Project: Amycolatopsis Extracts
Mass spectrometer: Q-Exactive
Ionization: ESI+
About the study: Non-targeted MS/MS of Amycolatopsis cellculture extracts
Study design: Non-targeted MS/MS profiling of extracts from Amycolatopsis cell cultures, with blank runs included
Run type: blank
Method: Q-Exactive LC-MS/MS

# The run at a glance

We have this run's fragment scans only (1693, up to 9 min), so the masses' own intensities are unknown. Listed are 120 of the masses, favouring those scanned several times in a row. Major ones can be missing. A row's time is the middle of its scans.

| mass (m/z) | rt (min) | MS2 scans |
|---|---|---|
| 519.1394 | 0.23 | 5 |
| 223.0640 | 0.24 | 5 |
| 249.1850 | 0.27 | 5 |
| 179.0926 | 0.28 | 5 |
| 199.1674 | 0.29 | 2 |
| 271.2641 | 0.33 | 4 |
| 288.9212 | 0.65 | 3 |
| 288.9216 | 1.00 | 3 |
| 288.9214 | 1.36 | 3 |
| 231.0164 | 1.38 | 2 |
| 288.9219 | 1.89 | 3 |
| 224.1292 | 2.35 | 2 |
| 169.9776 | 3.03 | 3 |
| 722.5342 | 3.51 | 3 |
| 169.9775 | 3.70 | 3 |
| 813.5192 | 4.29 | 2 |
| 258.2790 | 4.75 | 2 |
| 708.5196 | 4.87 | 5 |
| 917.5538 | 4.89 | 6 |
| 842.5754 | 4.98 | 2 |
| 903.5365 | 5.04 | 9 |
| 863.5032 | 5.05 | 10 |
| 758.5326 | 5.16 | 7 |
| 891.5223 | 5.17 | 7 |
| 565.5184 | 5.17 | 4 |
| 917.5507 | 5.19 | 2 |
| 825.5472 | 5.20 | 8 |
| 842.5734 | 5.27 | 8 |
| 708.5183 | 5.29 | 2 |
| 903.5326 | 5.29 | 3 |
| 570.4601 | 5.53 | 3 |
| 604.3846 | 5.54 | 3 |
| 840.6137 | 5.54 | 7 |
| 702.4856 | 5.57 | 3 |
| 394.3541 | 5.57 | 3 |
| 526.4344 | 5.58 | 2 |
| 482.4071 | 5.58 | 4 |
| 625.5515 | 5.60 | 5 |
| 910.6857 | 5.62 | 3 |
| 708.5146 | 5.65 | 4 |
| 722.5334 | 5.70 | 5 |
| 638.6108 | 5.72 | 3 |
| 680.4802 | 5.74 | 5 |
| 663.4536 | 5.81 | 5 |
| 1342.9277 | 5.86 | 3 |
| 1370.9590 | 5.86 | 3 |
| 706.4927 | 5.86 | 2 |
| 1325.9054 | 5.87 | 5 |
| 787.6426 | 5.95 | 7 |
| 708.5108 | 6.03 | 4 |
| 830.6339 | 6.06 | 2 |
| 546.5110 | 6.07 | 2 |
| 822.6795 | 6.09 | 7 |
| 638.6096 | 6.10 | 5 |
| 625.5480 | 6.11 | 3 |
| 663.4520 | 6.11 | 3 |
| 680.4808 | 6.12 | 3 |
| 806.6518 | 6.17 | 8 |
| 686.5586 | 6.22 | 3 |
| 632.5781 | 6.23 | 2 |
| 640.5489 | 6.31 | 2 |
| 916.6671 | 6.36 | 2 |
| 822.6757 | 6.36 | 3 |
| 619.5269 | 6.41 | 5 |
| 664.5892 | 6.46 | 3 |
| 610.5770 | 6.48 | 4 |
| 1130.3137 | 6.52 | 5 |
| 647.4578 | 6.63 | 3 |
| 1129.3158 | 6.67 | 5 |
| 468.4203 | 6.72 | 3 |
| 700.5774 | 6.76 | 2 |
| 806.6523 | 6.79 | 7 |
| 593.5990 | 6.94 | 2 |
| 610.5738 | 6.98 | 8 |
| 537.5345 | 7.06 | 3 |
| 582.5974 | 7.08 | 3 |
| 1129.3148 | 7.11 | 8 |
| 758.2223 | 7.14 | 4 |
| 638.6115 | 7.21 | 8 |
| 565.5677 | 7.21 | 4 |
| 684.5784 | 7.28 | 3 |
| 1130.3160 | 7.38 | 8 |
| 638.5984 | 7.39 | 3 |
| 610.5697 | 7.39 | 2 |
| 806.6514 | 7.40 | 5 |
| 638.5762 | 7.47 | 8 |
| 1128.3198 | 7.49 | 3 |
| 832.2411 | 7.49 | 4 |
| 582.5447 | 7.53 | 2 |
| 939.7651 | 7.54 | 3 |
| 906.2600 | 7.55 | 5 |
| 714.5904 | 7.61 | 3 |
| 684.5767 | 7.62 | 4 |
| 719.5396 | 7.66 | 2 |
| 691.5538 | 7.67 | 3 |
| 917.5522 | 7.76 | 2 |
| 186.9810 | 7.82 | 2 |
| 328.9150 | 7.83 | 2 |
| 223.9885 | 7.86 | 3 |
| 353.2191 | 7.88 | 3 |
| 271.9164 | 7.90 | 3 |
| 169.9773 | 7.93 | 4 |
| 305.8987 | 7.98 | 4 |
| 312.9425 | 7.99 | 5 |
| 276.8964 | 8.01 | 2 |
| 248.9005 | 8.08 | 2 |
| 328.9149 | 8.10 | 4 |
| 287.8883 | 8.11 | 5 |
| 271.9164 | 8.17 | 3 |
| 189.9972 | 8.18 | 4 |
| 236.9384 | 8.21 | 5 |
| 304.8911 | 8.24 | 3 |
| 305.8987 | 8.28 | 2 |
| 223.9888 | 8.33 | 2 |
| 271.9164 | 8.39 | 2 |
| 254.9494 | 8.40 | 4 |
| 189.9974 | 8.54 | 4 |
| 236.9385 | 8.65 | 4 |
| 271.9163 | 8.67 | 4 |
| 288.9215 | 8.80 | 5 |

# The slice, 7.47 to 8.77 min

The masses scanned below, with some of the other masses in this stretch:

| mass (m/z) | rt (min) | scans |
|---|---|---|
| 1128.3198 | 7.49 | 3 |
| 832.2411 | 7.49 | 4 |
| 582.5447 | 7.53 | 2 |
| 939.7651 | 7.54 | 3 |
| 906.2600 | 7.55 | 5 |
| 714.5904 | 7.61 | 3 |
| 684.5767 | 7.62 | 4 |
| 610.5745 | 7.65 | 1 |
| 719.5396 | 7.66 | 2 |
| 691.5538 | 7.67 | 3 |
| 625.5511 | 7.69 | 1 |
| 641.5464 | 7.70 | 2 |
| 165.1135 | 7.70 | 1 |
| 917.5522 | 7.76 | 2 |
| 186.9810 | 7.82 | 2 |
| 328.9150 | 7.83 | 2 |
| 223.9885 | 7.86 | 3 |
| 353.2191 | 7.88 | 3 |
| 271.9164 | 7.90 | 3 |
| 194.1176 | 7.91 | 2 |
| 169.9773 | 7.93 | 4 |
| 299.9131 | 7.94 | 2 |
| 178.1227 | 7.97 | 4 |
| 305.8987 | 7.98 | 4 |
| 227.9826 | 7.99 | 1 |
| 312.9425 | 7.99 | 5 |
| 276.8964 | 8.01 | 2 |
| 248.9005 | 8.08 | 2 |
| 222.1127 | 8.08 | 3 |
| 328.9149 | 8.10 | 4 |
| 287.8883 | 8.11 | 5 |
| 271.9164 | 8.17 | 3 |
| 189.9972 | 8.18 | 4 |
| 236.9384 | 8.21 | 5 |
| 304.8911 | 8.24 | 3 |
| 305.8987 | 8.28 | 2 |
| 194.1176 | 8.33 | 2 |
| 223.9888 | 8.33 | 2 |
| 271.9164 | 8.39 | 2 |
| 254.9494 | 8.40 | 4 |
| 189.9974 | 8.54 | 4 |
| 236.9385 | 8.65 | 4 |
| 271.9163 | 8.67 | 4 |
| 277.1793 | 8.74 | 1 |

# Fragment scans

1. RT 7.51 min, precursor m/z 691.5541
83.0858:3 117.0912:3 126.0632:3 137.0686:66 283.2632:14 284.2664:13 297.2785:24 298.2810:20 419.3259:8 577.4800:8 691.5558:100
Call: Ion C39H76N2NaO6+, likely [M+Na]+ of C39H76N2O6; structure open. Likely class: Carboxylic acids and derivatives. This ion alone may not settle the call.
Annotated peaks: 83.0858 C6H11+; 117.0912 C6H13O2+; 137.0686 C5H10N2NaO+; 283.2632 C18H35O2+; 297.2785 C19H37O2+; 419.3259 C23H44N2NaO3+; 691.5558 C39H76N2NaO6+ precursor

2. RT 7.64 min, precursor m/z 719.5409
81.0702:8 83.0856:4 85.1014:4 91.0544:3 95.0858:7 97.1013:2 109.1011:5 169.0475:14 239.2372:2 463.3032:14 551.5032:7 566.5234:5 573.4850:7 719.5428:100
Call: Ion formula probably C41H76NaO8+.
Annotated peaks: 81.0702 C6H9+; 83.0856 C6H11+; 85.1014 C6H13+; 91.0544 C7H7+; 95.0858 C7H11+; 97.1013 C7H13+; 109.1011 C8H13+; 169.0475 C6H10NaO4+; 239.2372 C16H31O+; 463.3032 C25H44NaO6+; 573.4850 C35H66NaO4+ loss of C6H10O4; 719.5428 C41H76NaO8+ precursor

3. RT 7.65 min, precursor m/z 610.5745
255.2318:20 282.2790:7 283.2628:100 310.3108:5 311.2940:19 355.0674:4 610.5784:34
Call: Ion formula C38H76NO4+; adduct and structure open.
Structure candidates for C38H76NO4 [M]+, most likely first: 0.18 bis(2-hexadecanoyloxyethyl)-dimethylazanium, CCCCCCCCCCCCCCCC(=O)OCC[N+](C)(C)CCOC(=O)CCCCCCCCCCCCCCC; 0.82 not listed
Annotated peaks: 255.2318 C16H31O2+; 282.2790 C18H36NO+; 283.2628 C18H35O2+; 310.3108 C20H40NO+; 311.2940 C20H39O2+; 610.5784 C38H76NO4+ precursor

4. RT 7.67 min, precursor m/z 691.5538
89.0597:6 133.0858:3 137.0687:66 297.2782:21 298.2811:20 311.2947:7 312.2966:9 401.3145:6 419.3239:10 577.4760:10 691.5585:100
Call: Ion C39H76N2NaO6+, likely [M+Na]+ of C39H76N2O6; structure open. Likely class: Carboxylic acids and derivatives. This ion alone may not settle the call.
Annotated peaks: 137.0687 C5H10N2NaO+; 297.2782 C19H37O2+; 311.2947 C20H39O2+; 401.3145 C23H42N2NaO2+; 419.3239 C23H44N2NaO3+; 691.5585 C39H76N2NaO6+ precursor

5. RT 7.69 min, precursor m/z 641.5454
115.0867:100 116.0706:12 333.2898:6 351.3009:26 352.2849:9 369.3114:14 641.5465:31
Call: Ion C37H73N2O6+, likely [M+H]+ of C37H72N2O6; structure open.
Structure candidates for C37H72N2O6 [M+H]+, most likely first: 0.12 CCCCCCCCCCCCCC(O)CC(=O)OC(CCCCCCCCCCCCC)CC(=O)NC(CCCN)C(=O)O (in silico); 0.05 CC(C)CCCCCCCCCCC(O)CC(=O)OC(CCCCCCCCCCC(C)C)CC(=O)NC(CCCN)C(=O)O (in silico); 0.83 not listed
Annotated peaks: 115.0867 C5H11N2O+; 116.0706 C5H10NO2+; 333.2898 C21H37N2O+; 352.2849 C21H38NO3+; 369.3114 C21H41N2O3+; 641.5465 C37H73N2O6+ precursor

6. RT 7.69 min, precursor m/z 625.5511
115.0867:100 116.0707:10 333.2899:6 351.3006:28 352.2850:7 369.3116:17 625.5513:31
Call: Tentatively CCCCCCCCCCCCCCCC(=O)OC(CCCCCCCCCCCCC)CC(=O)NC(CCCN)C(=O)O or a related isomer (C37H72N2O5, [M+H]+).
Structure candidates for C37H72N2O5 [M+H]+, most likely first: 0.24 CCCCCCCCCCCCCCCC(=O)OC(CCCCCCCCCCCCC)CC(=O)NC(CCCN)C(=O)O; 0.04 CCCCCCCCCCCCCCCC(=O)OC(CCCCCCCC)CCCCCCC(=O)NC(CCCN)C(=O)O; 0.72 not listed
Annotated peaks: 115.0867 C5H11N2O+; 116.0707 C5H10NO2+; 333.2899 C21H37N2O+; 351.3006 C21H39N2O2+; 352.2850 C21H38NO3+; 369.3116 C21H41N2O3+; 625.5513 C37H73N2O5+ precursor

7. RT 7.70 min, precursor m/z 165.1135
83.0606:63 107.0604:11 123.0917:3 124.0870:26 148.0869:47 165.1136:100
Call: Ion formula C8H13N4+; adduct and structure open. This scan alone may not settle the call.
Annotated peaks: 83.0606 C4H7N2+ loss of C4H6N2; 107.0604 C6H7N2+ loss of C2H6N2; 123.0917 C7H11N2+ loss of CH2N2; 124.0870 C6H10N3+ loss of C2H3N; 148.0869 C8H10N3+ loss of NH3; 165.1136 C8H13N4+ precursor

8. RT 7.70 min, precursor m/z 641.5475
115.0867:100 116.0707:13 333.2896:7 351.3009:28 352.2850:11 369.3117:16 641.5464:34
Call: Ion C37H73N2O6+, likely [M+H]+ of C37H72N2O6; structure open.
Structure candidates for C37H72N2O6 [M+H]+, most likely first: 0.12 CCCCCCCCCCCCCC(O)CC(=O)OC(CCCCCCCCCCCCC)CC(=O)NC(CCCN)C(=O)O (in silico); 0.05 CC(C)CCCCCCCCCCC(O)CC(=O)OC(CCCCCCCCCCC(C)C)CC(=O)NC(CCCN)C(=O)O (in silico); 0.83 not listed
Annotated peaks: 115.0867 C5H11N2O+; 116.0707 C5H10NO2+; 333.2896 C21H37N2O+; 352.2850 C21H38NO3+; 369.3117 C21H41N2O3+; 641.5464 C37H73N2O6+ precursor

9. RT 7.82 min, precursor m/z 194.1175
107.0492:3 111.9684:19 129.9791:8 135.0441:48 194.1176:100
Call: Ion formula C11H16NO2+; adduct and structure open.
Structure candidates for C11H16NO2 [M]+, most likely first: 0.37 (4-carboxyphenyl)methyl-trimethylazanium, C[N+](C)(C)Cc1ccc(C(=O)O)cc1; 0.63 not listed
Annotated peaks: 107.0492 C7H7O+ loss of C4H9NO; 135.0441 C8H7O2+ loss of C3H9N; 194.1176 C11H16NO2+ precursor

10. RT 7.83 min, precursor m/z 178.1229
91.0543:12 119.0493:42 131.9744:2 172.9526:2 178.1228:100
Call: Ion formula C11H16NO+; adduct and structure open.
Structure candidates for C11H16NO [M]+, most likely first: 0.14 trimethyl(phenacyl)azanium, C[N+](C)(C)CC(=O)c1ccccc1; 0.09 (2-formylphenyl)methyl-trimethylazanium, C[N+](C)(C)Cc1ccccc1C=O; 0.07 trimethyl-(4-methylbenzoyl)azanium, Cc1ccc(C(=O)[N+](C)(C)C)cc1; 0.06 [(E)-2-(4-hydroxyphenyl)ethenyl]-trimethylazanium, C[N+](C)(C)C=Cc1ccc(O)cc1; 0.64 not listed
Annotated peaks: 91.0543 C7H7+ loss of C4H9NO; 119.0493 C8H7O+ loss of C3H9N; 178.1228 C11H16NO+ precursor

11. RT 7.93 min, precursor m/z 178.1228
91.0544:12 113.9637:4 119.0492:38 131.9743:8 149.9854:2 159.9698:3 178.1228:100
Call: Ion formula C11H16NO+; adduct and structure open.
Structure candidates for C11H16NO [M]+, most likely first: 0.12 [(E)-2-(4-hydroxyphenyl)ethenyl]-trimethylazanium, C[N+](C)(C)C=Cc1ccc(O)cc1; 0.10 trimethyl(phenacyl)azanium, C[N+](C)(C)CC(=O)c1ccccc1; 0.06 trimethyl-(4-methylbenzoyl)azanium, Cc1ccc(C(=O)[N+](C)(C)C)cc1; 0.05 (2-formylphenyl)methyl-trimethylazanium, C[N+](C)(C)Cc1ccccc1C=O; 0.67 not listed
Annotated peaks: 91.0544 C7H7+ loss of C4H9NO; 119.0492 C8H7O+ loss of C3H9N; 178.1228 C11H16NO+ precursor

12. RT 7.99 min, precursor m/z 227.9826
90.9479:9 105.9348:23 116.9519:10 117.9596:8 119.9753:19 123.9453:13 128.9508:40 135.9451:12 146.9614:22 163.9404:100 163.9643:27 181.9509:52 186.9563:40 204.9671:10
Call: Likely inorganic or metal-containing ion.

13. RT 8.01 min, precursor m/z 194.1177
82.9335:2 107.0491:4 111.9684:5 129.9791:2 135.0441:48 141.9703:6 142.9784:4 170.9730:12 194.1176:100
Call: Ion formula C11H16NO2+; adduct and structure open.
Annotated peaks: 107.0491 C7H7O+ loss of C4H9NO; 135.0441 C8H7O2+ loss of C3H9N; 194.1176 C11H16NO2+ precursor

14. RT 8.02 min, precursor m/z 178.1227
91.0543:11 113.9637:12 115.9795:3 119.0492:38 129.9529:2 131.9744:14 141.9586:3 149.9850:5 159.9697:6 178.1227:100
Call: Ion formula C11H16NO+; adduct and structure open.
Structure candidates for C11H16NO [M]+, most likely first: 0.23 (2-formylphenyl)methyl-trimethylazanium, C[N+](C)(C)Cc1ccccc1C=O; 0.12 trimethyl(phenacyl)azanium, C[N+](C)(C)CC(=O)c1ccccc1; 0.09 (4-formylphenyl)methyl-trimethylazanium, C[N+](C)(C)Cc1ccc(C=O)cc1; 0.04 trimethyl-(4-methylbenzoyl)azanium, Cc1ccc(C(=O)[N+](C)(C)C)cc1; 0.03 (3-formylphenyl)methyl-trimethylazanium, C[N+](C)(C)Cc1cccc(C=O)c1; 0.49 not listed
Annotated peaks: 91.0543 C7H7+ loss of C4H9NO; 119.0492 C8H7O+ loss of C3H9N; 178.1227 C11H16NO+ precursor

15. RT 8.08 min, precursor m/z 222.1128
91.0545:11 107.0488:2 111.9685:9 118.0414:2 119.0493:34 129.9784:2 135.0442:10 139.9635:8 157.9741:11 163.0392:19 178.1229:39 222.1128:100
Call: Ion formula C12H16NO3+; adduct and structure open.
Annotated peaks: 91.0545 C7H7+ loss of C5H9NO3; 107.0488 C7H7O+ loss of C5H9NO2; 119.0493 C8H7O+ loss of C4H9NO2; 135.0442 C8H7O2+ loss of C4H9NO; 163.0392 C9H7O3+ loss of C3H9N; 178.1229 C11H16NO+ loss of CO2; 222.1128 C12H16NO3+ precursor

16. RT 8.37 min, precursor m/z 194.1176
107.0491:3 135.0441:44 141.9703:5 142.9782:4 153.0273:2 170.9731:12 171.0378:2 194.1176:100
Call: Ion formula C11H16NO2+; adduct and structure open.
Annotated peaks: 107.0491 C7H7O+ loss of C4H9NO; 135.0441 C8H7O2+ loss of C3H9N; 194.1176 C11H16NO2+ precursor

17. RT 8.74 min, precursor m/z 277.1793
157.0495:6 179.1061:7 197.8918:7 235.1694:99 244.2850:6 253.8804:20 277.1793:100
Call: Ion formula probably C17H25O3+.
Annotated peaks: 179.1061 C11H15O2+ loss of C6H10O; 235.1694 C15H23O2+ loss of C2H2O; 277.1793 C17H25O3+ precursor

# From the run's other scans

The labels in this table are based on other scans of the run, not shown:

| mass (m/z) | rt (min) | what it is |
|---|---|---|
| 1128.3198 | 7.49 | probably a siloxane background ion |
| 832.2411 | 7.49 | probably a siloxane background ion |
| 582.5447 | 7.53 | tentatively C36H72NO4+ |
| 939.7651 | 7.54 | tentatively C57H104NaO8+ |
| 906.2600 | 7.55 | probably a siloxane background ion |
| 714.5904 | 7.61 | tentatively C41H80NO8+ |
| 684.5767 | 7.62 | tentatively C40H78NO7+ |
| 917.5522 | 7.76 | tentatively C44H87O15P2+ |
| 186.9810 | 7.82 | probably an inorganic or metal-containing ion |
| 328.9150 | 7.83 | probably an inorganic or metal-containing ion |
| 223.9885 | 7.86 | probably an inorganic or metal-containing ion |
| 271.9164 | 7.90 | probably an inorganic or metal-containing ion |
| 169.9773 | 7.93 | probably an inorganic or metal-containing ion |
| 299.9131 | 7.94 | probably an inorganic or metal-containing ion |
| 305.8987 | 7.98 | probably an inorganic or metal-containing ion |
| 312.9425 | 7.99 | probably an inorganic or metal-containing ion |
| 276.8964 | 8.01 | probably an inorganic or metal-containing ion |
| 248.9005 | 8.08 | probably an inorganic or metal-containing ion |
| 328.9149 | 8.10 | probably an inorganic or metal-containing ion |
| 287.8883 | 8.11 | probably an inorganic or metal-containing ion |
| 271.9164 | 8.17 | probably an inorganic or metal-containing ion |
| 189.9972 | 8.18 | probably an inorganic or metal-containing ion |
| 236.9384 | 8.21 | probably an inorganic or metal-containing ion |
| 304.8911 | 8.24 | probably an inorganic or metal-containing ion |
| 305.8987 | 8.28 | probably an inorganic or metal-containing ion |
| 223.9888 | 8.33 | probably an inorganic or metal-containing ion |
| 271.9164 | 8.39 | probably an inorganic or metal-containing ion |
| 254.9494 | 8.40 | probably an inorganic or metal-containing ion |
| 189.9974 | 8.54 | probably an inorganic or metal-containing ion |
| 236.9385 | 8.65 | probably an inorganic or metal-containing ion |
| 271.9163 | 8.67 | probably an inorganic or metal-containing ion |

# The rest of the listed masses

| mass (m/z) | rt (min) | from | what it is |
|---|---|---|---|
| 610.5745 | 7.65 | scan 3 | C38H76NO4+ |
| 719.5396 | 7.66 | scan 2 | tentatively C41H76NaO8+ |
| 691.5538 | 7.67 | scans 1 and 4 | probably C39H76N2O6 [M+Na]+ |
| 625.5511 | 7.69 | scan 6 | tentatively CCCCCCCCCCCCCCCC(=O)OC(CCCCCCCCCCCCC)CC(=O)NC(CCCN)C(=O)O or an isomer, C37H72N2O5 [M+H]+ |
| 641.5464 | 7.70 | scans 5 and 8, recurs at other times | probably C37H72N2O6 [M+H]+ (perhaps background, or a peak's tail) |
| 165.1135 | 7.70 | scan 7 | probably C8H13N4+ |
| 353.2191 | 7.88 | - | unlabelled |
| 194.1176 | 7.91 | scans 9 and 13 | C11H16NO2+ |
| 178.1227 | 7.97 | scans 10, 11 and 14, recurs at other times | C11H16NO+ (perhaps background, or a peak's tail) |
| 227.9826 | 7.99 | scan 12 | probably an inorganic or metal-containing ion |
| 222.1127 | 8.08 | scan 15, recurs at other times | C12H16NO3+ (perhaps background, or a peak's tail) |
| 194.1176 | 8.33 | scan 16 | C11H16NO2+ |
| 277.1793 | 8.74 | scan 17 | tentatively C17H25O3+ |